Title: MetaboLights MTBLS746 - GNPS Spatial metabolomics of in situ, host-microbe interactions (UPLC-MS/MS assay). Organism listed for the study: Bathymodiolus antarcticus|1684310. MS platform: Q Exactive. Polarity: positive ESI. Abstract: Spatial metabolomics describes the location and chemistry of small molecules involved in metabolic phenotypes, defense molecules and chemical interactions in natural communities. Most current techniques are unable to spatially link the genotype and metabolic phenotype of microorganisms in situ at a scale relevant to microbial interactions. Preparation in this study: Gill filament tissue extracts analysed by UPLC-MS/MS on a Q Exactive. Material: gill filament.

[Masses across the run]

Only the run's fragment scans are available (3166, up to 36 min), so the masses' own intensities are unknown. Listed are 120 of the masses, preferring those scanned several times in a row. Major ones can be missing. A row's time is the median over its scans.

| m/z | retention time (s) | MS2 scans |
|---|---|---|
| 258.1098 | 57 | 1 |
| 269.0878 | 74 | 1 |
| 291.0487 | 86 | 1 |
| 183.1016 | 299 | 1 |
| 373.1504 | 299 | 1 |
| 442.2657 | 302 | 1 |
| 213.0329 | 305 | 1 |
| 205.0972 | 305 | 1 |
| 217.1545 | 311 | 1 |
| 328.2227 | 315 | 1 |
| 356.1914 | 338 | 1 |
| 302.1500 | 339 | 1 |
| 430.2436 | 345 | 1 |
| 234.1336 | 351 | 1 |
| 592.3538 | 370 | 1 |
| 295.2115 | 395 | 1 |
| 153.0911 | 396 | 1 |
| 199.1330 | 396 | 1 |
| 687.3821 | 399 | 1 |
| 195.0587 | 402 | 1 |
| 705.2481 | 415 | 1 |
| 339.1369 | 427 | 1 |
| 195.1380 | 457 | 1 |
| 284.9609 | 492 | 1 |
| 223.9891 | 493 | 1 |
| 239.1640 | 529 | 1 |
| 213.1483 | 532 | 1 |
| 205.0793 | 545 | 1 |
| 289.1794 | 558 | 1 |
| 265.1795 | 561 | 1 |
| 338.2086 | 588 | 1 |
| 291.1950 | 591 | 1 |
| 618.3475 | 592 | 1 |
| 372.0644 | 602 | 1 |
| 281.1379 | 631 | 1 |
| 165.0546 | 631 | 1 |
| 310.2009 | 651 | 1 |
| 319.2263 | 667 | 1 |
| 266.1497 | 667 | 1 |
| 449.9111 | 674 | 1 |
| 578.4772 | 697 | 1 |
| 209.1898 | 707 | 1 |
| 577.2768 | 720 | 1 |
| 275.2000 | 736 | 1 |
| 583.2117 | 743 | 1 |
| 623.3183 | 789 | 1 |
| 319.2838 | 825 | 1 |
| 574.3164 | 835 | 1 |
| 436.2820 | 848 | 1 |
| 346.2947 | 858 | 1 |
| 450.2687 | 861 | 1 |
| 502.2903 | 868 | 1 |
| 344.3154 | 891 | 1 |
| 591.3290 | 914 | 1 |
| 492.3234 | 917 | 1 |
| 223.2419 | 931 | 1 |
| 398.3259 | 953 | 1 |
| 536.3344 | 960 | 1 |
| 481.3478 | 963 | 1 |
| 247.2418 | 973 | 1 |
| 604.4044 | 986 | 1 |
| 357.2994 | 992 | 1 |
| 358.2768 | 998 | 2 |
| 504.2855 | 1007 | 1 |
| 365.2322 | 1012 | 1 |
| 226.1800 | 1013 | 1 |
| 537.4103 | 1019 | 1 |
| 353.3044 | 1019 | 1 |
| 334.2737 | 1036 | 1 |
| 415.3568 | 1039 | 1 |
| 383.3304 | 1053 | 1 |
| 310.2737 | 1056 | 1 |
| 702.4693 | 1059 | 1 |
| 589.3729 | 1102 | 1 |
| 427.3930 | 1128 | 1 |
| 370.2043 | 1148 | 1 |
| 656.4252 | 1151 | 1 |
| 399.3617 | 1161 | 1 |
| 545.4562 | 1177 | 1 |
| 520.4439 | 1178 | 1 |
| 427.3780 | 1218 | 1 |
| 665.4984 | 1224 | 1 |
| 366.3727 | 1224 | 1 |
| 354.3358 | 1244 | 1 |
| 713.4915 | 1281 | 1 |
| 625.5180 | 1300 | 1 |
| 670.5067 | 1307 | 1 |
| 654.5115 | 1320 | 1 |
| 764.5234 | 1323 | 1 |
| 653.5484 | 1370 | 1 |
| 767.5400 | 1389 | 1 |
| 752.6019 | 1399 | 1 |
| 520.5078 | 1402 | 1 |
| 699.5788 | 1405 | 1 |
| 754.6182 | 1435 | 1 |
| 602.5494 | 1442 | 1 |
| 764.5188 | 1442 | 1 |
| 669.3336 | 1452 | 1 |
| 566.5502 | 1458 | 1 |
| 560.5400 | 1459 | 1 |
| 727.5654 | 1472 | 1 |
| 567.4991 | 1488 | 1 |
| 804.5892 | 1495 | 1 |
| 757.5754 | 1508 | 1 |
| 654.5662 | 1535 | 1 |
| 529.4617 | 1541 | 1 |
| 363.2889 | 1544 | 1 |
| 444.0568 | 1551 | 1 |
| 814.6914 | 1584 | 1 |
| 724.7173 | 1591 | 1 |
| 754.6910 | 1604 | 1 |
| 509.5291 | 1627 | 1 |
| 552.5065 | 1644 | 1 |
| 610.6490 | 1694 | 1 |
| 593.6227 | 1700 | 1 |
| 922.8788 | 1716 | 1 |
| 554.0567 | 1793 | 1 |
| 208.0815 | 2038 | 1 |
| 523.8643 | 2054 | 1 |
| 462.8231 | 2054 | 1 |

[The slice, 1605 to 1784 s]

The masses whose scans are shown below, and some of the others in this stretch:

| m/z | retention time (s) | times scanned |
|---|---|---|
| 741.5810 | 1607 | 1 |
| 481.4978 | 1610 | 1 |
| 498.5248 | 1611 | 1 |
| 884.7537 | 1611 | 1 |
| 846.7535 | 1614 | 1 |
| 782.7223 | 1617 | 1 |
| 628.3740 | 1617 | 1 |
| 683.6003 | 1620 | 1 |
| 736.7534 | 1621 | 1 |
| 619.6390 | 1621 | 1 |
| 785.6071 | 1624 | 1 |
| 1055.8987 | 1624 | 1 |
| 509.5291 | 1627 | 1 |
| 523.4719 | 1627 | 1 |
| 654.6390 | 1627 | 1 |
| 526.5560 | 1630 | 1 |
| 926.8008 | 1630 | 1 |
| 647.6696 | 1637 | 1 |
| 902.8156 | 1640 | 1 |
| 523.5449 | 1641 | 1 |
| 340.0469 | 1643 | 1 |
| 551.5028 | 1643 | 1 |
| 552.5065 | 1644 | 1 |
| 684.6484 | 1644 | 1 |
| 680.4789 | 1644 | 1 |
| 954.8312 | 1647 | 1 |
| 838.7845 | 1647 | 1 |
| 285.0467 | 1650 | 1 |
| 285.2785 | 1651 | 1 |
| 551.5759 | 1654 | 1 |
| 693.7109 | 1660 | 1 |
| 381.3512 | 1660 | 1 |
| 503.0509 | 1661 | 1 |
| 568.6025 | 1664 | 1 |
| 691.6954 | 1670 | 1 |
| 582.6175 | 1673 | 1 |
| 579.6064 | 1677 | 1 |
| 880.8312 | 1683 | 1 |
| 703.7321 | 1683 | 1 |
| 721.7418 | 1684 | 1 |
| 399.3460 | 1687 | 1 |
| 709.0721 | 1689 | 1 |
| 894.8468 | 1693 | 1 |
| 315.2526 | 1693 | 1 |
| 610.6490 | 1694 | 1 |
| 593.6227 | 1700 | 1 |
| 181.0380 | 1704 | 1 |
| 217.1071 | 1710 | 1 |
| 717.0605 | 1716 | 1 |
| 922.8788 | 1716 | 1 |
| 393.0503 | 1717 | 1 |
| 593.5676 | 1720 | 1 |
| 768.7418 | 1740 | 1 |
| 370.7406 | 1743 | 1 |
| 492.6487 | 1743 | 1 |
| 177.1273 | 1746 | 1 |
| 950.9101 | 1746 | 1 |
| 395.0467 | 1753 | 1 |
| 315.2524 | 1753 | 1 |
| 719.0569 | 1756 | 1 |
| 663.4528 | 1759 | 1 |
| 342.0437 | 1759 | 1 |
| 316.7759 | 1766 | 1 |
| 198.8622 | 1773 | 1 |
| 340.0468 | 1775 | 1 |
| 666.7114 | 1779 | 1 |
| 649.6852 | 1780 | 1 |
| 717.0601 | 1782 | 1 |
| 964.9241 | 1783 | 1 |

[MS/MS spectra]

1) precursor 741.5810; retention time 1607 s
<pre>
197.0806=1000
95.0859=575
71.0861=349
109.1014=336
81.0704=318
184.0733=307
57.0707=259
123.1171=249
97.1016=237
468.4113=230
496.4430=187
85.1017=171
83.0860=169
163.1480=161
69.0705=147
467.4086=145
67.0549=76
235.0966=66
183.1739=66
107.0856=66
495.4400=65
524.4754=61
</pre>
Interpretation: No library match. No formula scored well. Fragments with one fitting formula: 163.1480 C12H19+, 123.1171 C9H15+, 109.1014 C8H13+, 107.0856 C8H11+, 97.1016 C7H13+, 95.0859 C7H11+, 85.1017 C6H13+, 83.0860 C6H11+, 81.0704 C6H9+, 71.0861 C5H11+, 69.0705 C5H9+.

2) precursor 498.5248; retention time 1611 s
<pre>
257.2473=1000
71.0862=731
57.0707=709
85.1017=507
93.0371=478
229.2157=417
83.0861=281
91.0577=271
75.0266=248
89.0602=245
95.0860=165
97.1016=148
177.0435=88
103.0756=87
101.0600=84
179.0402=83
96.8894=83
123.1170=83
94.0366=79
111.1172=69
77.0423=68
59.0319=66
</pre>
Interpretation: Tentative composition C32H68NO2+. Another ion of the same compound would help confirm this.
Assigned peaks:
m/z 257.2473 C16H33O2+
m/z 123.1170 C9H15+
m/z 111.1172 C8H15+
m/z 103.0756 C5H11O2+
m/z 101.0600 C5H9O2+
m/z 97.1016 C7H13+
m/z 95.0860 C7H11+
m/z 85.1017 C6H13+
m/z 83.0861 C6H11+
m/z 71.0862 C5H11+
m/z 57.0707 C4H9+

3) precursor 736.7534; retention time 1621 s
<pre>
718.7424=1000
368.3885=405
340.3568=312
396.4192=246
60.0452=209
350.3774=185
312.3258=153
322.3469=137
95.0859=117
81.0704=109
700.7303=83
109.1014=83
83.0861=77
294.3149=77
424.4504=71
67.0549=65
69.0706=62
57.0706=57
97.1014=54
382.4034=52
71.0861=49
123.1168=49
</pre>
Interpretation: Composition C48H98NO3+; not identified further.

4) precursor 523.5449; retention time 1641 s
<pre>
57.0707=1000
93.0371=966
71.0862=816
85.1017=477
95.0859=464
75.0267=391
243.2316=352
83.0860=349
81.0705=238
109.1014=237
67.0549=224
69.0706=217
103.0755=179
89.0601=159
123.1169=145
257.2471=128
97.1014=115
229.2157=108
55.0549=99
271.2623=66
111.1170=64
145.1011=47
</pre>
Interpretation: Ion C35H71O2+, likely [M+H]+ of C35H70O2; structure open. Class: Fatty Acyls.
Structure candidates for C35H70O2 [M+H]+, most likely first:
icosyl 12-methyltetradecanoate, CCCCCCCCCCCCCCCCCCCCOC(=O)CCCCCCCCCCC(C)CC (0.04)
tricosyl dodecanoate, CCCCCCCCCCCCCCCCCCCCCCCOC(=O)CCCCCCCCCCC (0.03)
undecyl tetracosanoate, CCCCCCCCCCCCCCCCCCCCCCCC(=O)OCCCCCCCCCCC (0.03)
something else (0.90)
Assigned peaks:
m/z 243.2316 C15H31O2+
m/z 229.2157 C14H29O2+
m/z 123.1169 C9H15+
m/z 111.1170 C8H15+
m/z 109.1014 C8H13+
m/z 103.0755 C5H11O2+
m/z 97.1014 C7H13+
m/z 95.0859 C7H11+
m/z 85.1017 C6H13+
m/z 83.0860 C6H11+
m/z 81.0705 C6H9+
m/z 71.0862 C5H11+
m/z 69.0706 C5H9+
m/z 67.0549 C5H7+
m/z 57.0707 C4H9+
m/z 55.0549 C4H7+

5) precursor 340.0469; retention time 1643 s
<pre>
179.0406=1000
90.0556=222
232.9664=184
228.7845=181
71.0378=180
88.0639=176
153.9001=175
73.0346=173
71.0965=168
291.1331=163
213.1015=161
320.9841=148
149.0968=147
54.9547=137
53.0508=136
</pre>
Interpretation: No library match. No formula scored well. Fragments with one fitting formula: 90.0556 C3H8NO2+.

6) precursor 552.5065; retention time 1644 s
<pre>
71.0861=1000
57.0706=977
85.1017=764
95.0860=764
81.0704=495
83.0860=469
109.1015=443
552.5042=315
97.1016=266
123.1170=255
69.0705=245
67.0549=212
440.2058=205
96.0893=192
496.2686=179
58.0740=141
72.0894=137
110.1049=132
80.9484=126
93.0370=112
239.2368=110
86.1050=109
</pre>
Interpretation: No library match. No formula scored well. Fragments with one fitting formula: 123.1170 C9H15+, 109.1015 C8H13+, 97.1016 C7H13+, 95.0860 C7H11+, 85.1017 C6H13+, 83.0860 C6H11+, 81.0704 C6H9+, 71.0861 C5H11+, 69.0705 C5H9+, 67.0549 C5H7+.

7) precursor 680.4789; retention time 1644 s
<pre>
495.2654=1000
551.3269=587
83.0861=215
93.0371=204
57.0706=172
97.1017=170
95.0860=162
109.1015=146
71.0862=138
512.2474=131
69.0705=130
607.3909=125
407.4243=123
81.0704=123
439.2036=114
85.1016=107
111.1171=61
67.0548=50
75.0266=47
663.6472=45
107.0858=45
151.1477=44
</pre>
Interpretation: Tentative composition C42H67NO4P+. Another ion of the same compound would help confirm this.

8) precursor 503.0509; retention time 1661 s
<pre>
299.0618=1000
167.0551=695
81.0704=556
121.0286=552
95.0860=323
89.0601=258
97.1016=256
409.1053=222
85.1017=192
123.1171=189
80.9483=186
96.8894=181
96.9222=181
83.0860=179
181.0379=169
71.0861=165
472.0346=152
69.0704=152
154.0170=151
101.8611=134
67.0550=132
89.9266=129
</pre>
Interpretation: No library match. No formula scored well. Fragments with one fitting formula: 123.1171 C9H15+, 97.1016 C7H13+, 95.0860 C7H11+, 89.0601 C4H9O2+, 85.1017 C6H13+, 83.0860 C6H11+, 81.0704 C6H9+, 71.0861 C5H11+, 69.0704 C5H9+.

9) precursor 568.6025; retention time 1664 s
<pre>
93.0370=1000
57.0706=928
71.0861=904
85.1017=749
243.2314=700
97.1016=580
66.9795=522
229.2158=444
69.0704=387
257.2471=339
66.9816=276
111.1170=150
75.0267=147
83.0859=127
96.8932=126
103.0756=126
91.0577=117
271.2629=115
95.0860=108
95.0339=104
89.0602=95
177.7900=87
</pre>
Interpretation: Ion C37H78NO2+, likely [M+NH4]+ of C37H74O2; structure open.
Assigned peaks:
m/z 271.2629 C17H35O2+
m/z 257.2471 C16H33O2+
m/z 229.2158 C14H29O2+
m/z 111.1170 C8H15+
m/z 103.0756 C5H11O2+
m/z 97.1016 C7H13+
m/z 95.0860 C7H11+
m/z 85.1017 C6H13+
m/z 83.0859 C6H11+
m/z 71.0861 C5H11+
m/z 69.0704 C5H9+
m/z 57.0706 C4H9+

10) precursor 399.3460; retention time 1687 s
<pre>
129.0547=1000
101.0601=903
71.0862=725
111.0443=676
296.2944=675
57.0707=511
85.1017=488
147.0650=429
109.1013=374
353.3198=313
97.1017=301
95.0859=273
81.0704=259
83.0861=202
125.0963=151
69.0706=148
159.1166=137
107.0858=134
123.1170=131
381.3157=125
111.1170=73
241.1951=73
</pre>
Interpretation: Ion C24H47O4+, likely [M+H]+ of C24H46O4; structure open. Class: Fatty Acyls.
Structure candidates for C24H46O4 [M+H]+, most likely first:
bis(7-methyloctyl) hexanedioate, CC(C)CCCCCCOC(=O)CCCCC(=O)OCCCCCCC(C)C (0.16)
dinonyl hexanedioate, CCCCCCCCCOC(=O)CCCCC(=O)OCCCCCCCCC (0.03)
something else (0.81)
Assigned peaks:
m/z 159.1166 C12H15+
m/z 147.0650 C6H11O4+
m/z 129.0547 C6H9O3+
m/z 125.0963 C8H13O+
m/z 123.1170 C9H15+
m/z 111.1170 C8H15+
m/z 111.0443 C6H7O2+
m/z 109.1013 C8H13+
m/z 107.0858 C8H11+
m/z 101.0601 C5H9O2+
m/z 97.1017 C7H13+
m/z 95.0859 C7H11+
m/z 85.1017 C6H13+
m/z 83.0861 C6H11+
m/z 81.0704 C6H9+
m/z 71.0862 C5H11+
m/z 69.0706 C5H9+
m/z 57.0707 C4H9+

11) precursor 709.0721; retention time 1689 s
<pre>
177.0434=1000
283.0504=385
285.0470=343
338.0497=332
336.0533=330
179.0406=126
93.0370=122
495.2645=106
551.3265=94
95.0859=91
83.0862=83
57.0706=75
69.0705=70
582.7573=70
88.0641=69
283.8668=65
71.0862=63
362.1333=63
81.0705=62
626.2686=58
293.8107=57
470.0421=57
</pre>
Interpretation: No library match. No formula scored well. Fragments with one fitting formula: 95.0859 C7H11+, 83.0862 C6H11+, 81.0705 C6H9+, 71.0862 C5H11+, 69.0705 C5H9+.

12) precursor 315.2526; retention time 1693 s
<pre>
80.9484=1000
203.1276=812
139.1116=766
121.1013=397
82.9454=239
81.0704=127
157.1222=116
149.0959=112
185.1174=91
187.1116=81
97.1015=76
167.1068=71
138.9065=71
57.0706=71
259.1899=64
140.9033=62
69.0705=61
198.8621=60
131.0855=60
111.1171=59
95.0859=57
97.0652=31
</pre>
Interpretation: Ion C18H35O4+, likely [M+H]+ of C18H34O4; structure open. Class: Fatty Acyls.
Structure candidates for C18H34O4 [M+H]+, most likely first:
Dibutyl sebacate, CCCCOC(=O)CCCCCCCCC(=O)OCCCC (0.28)
bis(2-methylpropyl) decanedioate, CC(C)COC(=O)CCCCCCCCC(=O)OCC(C)C (0.06)
1-O-butyl 10-O-(2-methylpropyl) decanedioate, CCCCOC(=O)CCCCCCCCC(=O)OCC(C)C (0.03)
something else (0.63)
Assigned peaks:
m/z 203.1276 C10H19O4+
m/z 185.1174 C10H17O3+
m/z 167.1068 C10H15O2+
m/z 157.1222 C9H17O2+
m/z 149.0959 C10H13O+
m/z 139.1116 C9H15O+
m/z 131.0855 C10H11+
m/z 121.1013 C9H13+
m/z 111.1171 C8H15+
m/z 97.1015 C7H13+
m/z 95.0859 C7H11+
m/z 81.0704 C6H9+
m/z 69.0705 C5H9+
m/z 57.0706 C4H9+

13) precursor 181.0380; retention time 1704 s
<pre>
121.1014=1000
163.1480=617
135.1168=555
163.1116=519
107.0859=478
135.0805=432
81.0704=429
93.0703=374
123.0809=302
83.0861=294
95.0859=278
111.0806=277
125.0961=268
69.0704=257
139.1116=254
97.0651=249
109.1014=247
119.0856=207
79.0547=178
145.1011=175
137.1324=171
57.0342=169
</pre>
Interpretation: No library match. No formula scored well.

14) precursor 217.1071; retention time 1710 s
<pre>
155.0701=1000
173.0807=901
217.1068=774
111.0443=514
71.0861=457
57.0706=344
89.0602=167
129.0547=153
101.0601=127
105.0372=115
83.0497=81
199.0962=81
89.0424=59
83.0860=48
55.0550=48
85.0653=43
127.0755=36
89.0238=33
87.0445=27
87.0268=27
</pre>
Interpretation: [M+H]+ of C10H16O5; a weak lead is Lactone G (AA-DEG), O=C1CCCCC(=O)OCCOCCO1 or something close to it.
Structure candidates for C10H16O5 [M+H]+, most likely first:
Lactone G (AA-DEG), O=C1CCCCC(=O)OCCOCCO1 (0.30)
something else (0.70)
Assigned peaks:
m/z 217.1068 C10H17O5+ (precursor)
m/z 199.0962 C10H15O4+ (loss of H2O)
m/z 173.0807 C8H13O4+ (loss of C2H4O)
m/z 155.0701 C8H11O3+ (loss of C2H6O2)
m/z 129.0547 C6H9O3+ (loss of C4H8O2)
m/z 111.0443 C6H7O2+
m/z 101.0601 C5H9O2+
m/z 89.0602 C4H9O2+
m/z 85.0653 C5H9O+
m/z 83.0860 C6H11+
m/z 83.0497 C5H7O+
m/z 71.0861 C5H11+
m/z 57.0706 C4H9+
m/z 55.0550 C4H7+

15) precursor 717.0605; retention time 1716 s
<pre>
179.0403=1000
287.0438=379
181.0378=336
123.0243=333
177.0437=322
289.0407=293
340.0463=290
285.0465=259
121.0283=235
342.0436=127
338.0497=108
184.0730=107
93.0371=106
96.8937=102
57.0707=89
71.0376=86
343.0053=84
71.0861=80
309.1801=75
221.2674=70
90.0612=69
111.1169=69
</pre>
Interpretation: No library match. No formula scored well. Fragments with one fitting formula: 121.0283 C7H5O2+, 111.1169 C8H15+, 71.0861 C5H11+.

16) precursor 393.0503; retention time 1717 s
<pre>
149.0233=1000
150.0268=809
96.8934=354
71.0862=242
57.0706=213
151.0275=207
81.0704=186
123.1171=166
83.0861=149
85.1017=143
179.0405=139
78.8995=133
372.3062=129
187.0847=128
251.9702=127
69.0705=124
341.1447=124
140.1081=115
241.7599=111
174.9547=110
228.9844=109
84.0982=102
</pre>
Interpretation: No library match. No formula scored well. Fragments with one fitting formula: 149.0233 C8H5O3+, 123.1171 C9H15+, 85.1017 C6H13+, 83.0861 C6H11+, 81.0704 C6H9+, 71.0862 C5H11+, 69.0705 C5H9+.

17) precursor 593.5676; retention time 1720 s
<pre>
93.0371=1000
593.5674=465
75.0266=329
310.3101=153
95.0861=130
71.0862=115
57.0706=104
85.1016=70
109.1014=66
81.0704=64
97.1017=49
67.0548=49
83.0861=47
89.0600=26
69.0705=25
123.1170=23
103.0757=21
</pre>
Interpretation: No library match. Tentative formulas, best first: C39H77OS+, score 0.26. Fragments with one fitting formula: 109.1014 C8H13+, 95.0861 C7H11+, 85.1016 C6H13+, 81.0704 C6H9+, 71.0862 C5H11+.

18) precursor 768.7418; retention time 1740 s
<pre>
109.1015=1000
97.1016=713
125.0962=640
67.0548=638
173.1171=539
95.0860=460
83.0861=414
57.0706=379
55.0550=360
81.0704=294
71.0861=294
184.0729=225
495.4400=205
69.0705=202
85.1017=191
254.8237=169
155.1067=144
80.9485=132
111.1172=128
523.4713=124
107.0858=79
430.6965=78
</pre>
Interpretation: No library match. No formula scored well. Fragments with one fitting formula: 155.1067 C9H15O2+, 125.0962 C8H13O+, 111.1172 C8H15+, 109.1015 C8H13+, 107.0858 C8H11+, 97.1016 C7H13+, 95.0860 C7H11+, 85.1017 C6H13+, 83.0861 C6H11+, 81.0704 C6H9+, 71.0861 C5H11+, 69.0705 C5H9+, 67.0548 C5H7+.

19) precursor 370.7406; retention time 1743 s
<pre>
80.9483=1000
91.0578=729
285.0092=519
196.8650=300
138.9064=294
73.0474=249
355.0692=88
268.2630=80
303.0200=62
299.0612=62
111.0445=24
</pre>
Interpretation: Reads as salt cluster ion (Cl6Na7+).

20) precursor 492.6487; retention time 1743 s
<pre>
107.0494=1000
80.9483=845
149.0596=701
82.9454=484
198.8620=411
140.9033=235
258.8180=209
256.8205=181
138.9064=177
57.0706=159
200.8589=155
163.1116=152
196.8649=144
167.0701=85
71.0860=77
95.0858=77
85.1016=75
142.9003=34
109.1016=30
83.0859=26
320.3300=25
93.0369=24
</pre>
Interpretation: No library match. No formula scored well. Fragments with one fitting formula: 163.1116 C11H15O+, 107.0494 C7H7O+, 95.0858 C7H11+, 85.1016 C6H13+, 71.0860 C5H11+.

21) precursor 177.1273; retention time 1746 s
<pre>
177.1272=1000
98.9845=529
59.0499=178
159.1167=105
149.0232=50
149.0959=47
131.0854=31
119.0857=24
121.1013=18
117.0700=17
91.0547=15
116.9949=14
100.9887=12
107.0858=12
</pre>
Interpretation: Composition C12H17O+; not identified further.

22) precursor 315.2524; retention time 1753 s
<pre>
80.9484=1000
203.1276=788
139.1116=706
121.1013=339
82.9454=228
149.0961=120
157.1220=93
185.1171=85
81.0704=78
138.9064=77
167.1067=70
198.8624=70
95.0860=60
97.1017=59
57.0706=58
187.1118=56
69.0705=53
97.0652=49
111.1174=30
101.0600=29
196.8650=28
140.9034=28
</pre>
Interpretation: Ion C18H35O4+, likely [M+H]+ of C18H34O4; structure open. Class: Fatty Acyls.
Structure candidates for C18H34O4 [M+H]+, most likely first:
Dibutyl sebacate, CCCCOC(=O)CCCCCCCCC(=O)OCCCC (0.28)
bis(2-methylpropyl) decanedioate, CC(C)COC(=O)CCCCCCCCC(=O)OCC(C)C (0.06)
1-O-butyl 10-O-(2-methylpropyl) decanedioate, CCCCOC(=O)CCCCCCCCC(=O)OCC(C)C (0.03)
something else (0.63)
Assigned peaks:
m/z 203.1276 C10H19O4+
m/z 185.1171 C10H17O3+
m/z 167.1067 C10H15O2+
m/z 157.1220 C9H17O2+
m/z 149.0961 C10H13O+
m/z 139.1116 C9H15O+
m/z 121.1013 C9H13+
m/z 97.1017 C7H13+
m/z 97.0652 C6H9O+
m/z 95.0860 C7H11+
m/z 81.0704 C6H9+
m/z 69.0705 C5H9+
m/z 57.0706 C4H9+

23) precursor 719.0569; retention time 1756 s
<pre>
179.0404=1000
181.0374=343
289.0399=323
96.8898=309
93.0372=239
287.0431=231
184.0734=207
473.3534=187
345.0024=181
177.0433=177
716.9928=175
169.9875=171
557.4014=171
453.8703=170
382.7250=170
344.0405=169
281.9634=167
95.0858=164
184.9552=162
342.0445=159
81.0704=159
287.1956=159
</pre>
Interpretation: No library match. No formula scored well. Fragments with one fitting formula: 95.0858 C7H11+, 81.0704 C6H9+.

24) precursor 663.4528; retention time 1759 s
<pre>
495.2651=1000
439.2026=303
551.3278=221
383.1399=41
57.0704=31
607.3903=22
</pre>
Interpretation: [M+H]+ of C42H63O4P, probably Tris(2,4-di-tert-butylphenyl)phosphate, CC(C)(C)c1ccc(OP(=O)(Oc2ccc(C(C)(C)C)cc2C(C)(C)C)Oc2ccc(C(C)(C)C)cc2C(C)(C)C)c(C(C)(C)C)c1.

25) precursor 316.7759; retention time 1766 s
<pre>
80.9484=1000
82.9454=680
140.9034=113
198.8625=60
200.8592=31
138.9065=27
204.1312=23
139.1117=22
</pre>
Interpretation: Reads as inorganic or metal-containing ion.

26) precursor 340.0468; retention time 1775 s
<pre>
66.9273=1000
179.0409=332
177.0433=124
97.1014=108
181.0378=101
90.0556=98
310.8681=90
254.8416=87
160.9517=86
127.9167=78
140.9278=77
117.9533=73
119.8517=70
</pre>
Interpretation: Reads as inorganic or metal-containing ion.

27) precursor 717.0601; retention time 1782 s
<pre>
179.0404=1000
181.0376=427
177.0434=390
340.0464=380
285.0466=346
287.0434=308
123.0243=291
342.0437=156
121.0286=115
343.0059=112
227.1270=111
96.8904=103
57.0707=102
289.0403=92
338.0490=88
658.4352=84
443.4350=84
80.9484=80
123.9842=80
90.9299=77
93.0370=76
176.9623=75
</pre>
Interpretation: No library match. No formula scored well.

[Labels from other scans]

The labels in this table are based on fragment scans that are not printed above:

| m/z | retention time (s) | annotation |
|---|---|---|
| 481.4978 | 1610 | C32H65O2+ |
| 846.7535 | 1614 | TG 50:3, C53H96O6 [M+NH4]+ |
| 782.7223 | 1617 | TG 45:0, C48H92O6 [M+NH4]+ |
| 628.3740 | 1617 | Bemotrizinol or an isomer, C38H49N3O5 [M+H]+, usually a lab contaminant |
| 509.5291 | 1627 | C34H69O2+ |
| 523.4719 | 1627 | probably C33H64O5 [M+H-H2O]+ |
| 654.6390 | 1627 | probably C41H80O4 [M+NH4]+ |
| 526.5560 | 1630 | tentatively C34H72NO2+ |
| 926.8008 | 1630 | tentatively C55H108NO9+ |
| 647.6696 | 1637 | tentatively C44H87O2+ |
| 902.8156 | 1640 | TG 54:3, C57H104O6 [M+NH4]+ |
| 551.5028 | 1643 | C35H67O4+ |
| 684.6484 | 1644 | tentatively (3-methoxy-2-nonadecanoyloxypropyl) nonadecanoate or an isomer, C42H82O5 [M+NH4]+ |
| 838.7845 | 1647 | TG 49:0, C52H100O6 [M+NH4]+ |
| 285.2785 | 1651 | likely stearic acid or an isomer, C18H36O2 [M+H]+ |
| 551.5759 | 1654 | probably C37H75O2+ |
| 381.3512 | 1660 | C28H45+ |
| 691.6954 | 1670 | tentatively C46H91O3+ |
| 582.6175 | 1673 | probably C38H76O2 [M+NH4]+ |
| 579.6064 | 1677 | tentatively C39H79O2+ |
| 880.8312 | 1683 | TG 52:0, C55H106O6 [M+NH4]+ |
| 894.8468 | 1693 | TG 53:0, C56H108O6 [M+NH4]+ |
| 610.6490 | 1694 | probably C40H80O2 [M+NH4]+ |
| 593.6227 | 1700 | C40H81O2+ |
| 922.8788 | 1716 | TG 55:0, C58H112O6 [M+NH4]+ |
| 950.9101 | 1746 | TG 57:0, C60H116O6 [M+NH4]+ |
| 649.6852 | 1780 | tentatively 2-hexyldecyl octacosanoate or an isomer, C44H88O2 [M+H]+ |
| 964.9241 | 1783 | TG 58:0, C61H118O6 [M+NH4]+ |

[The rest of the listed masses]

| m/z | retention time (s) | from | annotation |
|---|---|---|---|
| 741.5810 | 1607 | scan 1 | unknown |
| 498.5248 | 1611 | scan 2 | tentatively C32H68NO2+ |
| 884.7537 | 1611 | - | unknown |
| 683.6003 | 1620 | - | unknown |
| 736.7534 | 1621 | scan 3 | probably C48H98NO3+ |
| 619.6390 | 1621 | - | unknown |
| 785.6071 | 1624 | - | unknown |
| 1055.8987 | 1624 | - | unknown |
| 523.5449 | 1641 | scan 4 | probably C35H70O2 [M+H]+ |
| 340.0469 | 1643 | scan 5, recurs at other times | unknown (perhaps background, or a peak's tail) |
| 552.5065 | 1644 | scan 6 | unknown |
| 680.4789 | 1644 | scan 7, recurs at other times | tentatively C42H67NO4P+ (perhaps background, or a peak's tail) |
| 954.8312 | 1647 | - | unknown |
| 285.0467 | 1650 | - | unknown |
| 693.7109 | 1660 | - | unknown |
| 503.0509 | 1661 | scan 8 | unknown |
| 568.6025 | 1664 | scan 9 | probably C37H74O2 [M+NH4]+ |
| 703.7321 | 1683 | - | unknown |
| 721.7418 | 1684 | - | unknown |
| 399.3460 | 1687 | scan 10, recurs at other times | probably C24H46O4 [M+H]+ (perhaps background, or a peak's tail) |
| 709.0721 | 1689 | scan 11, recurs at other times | unknown (perhaps background, or a peak's tail) |
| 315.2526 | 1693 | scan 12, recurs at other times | probably C18H34O4 [M+H]+ (perhaps background, or a peak's tail) |
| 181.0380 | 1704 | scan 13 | unknown |
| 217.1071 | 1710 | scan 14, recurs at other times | tentatively Lactone G (AA-DEG) or an isomer, C10H16O5 [M+H]+, usually a lab contaminant (perhaps background, or a peak's tail) |
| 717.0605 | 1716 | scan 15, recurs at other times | unknown (perhaps background, or a peak's tail) |
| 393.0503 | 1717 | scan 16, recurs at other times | unknown (perhaps background, or a peak's tail) |
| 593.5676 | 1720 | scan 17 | unknown |
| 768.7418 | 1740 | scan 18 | unknown |
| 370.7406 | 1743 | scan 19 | probably a salt cluster ion |
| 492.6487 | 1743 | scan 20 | unknown |
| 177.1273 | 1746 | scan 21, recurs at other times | probably C12H17O+ (perhaps background, or a peak's tail) |
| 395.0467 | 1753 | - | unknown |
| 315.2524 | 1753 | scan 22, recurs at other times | probably C18H34O4 [M+H]+ (perhaps background, or a peak's tail) |
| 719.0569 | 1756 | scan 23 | unknown |
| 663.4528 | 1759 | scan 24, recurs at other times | likely Tris(2,4-di-tert-butylphenyl)phosphate, C42H63O4P [M+H]+, usually a lab contaminant (perhaps background, or a peak's tail) |
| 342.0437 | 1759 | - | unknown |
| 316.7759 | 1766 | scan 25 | probably an inorganic or metal-containing ion |
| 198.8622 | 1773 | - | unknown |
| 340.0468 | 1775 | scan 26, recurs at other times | probably an inorganic or metal-containing ion (perhaps background, or a peak's tail) |
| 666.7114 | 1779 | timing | probably [M+NH4]+ of the molecule that gives 649.6852 (tentatively 2-hexyldecyl octacosanoate or an isomer) |
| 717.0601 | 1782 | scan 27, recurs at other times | unknown (perhaps background, or a peak's tail) |

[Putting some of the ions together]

- At 1780 s, 2 masses probably come from one molecule, tentatively 2-hexyldecyl octacosanoate or an isomer (C44H88O2): 649.6852 [M+H]+ and 666.7114 [M+NH4]+.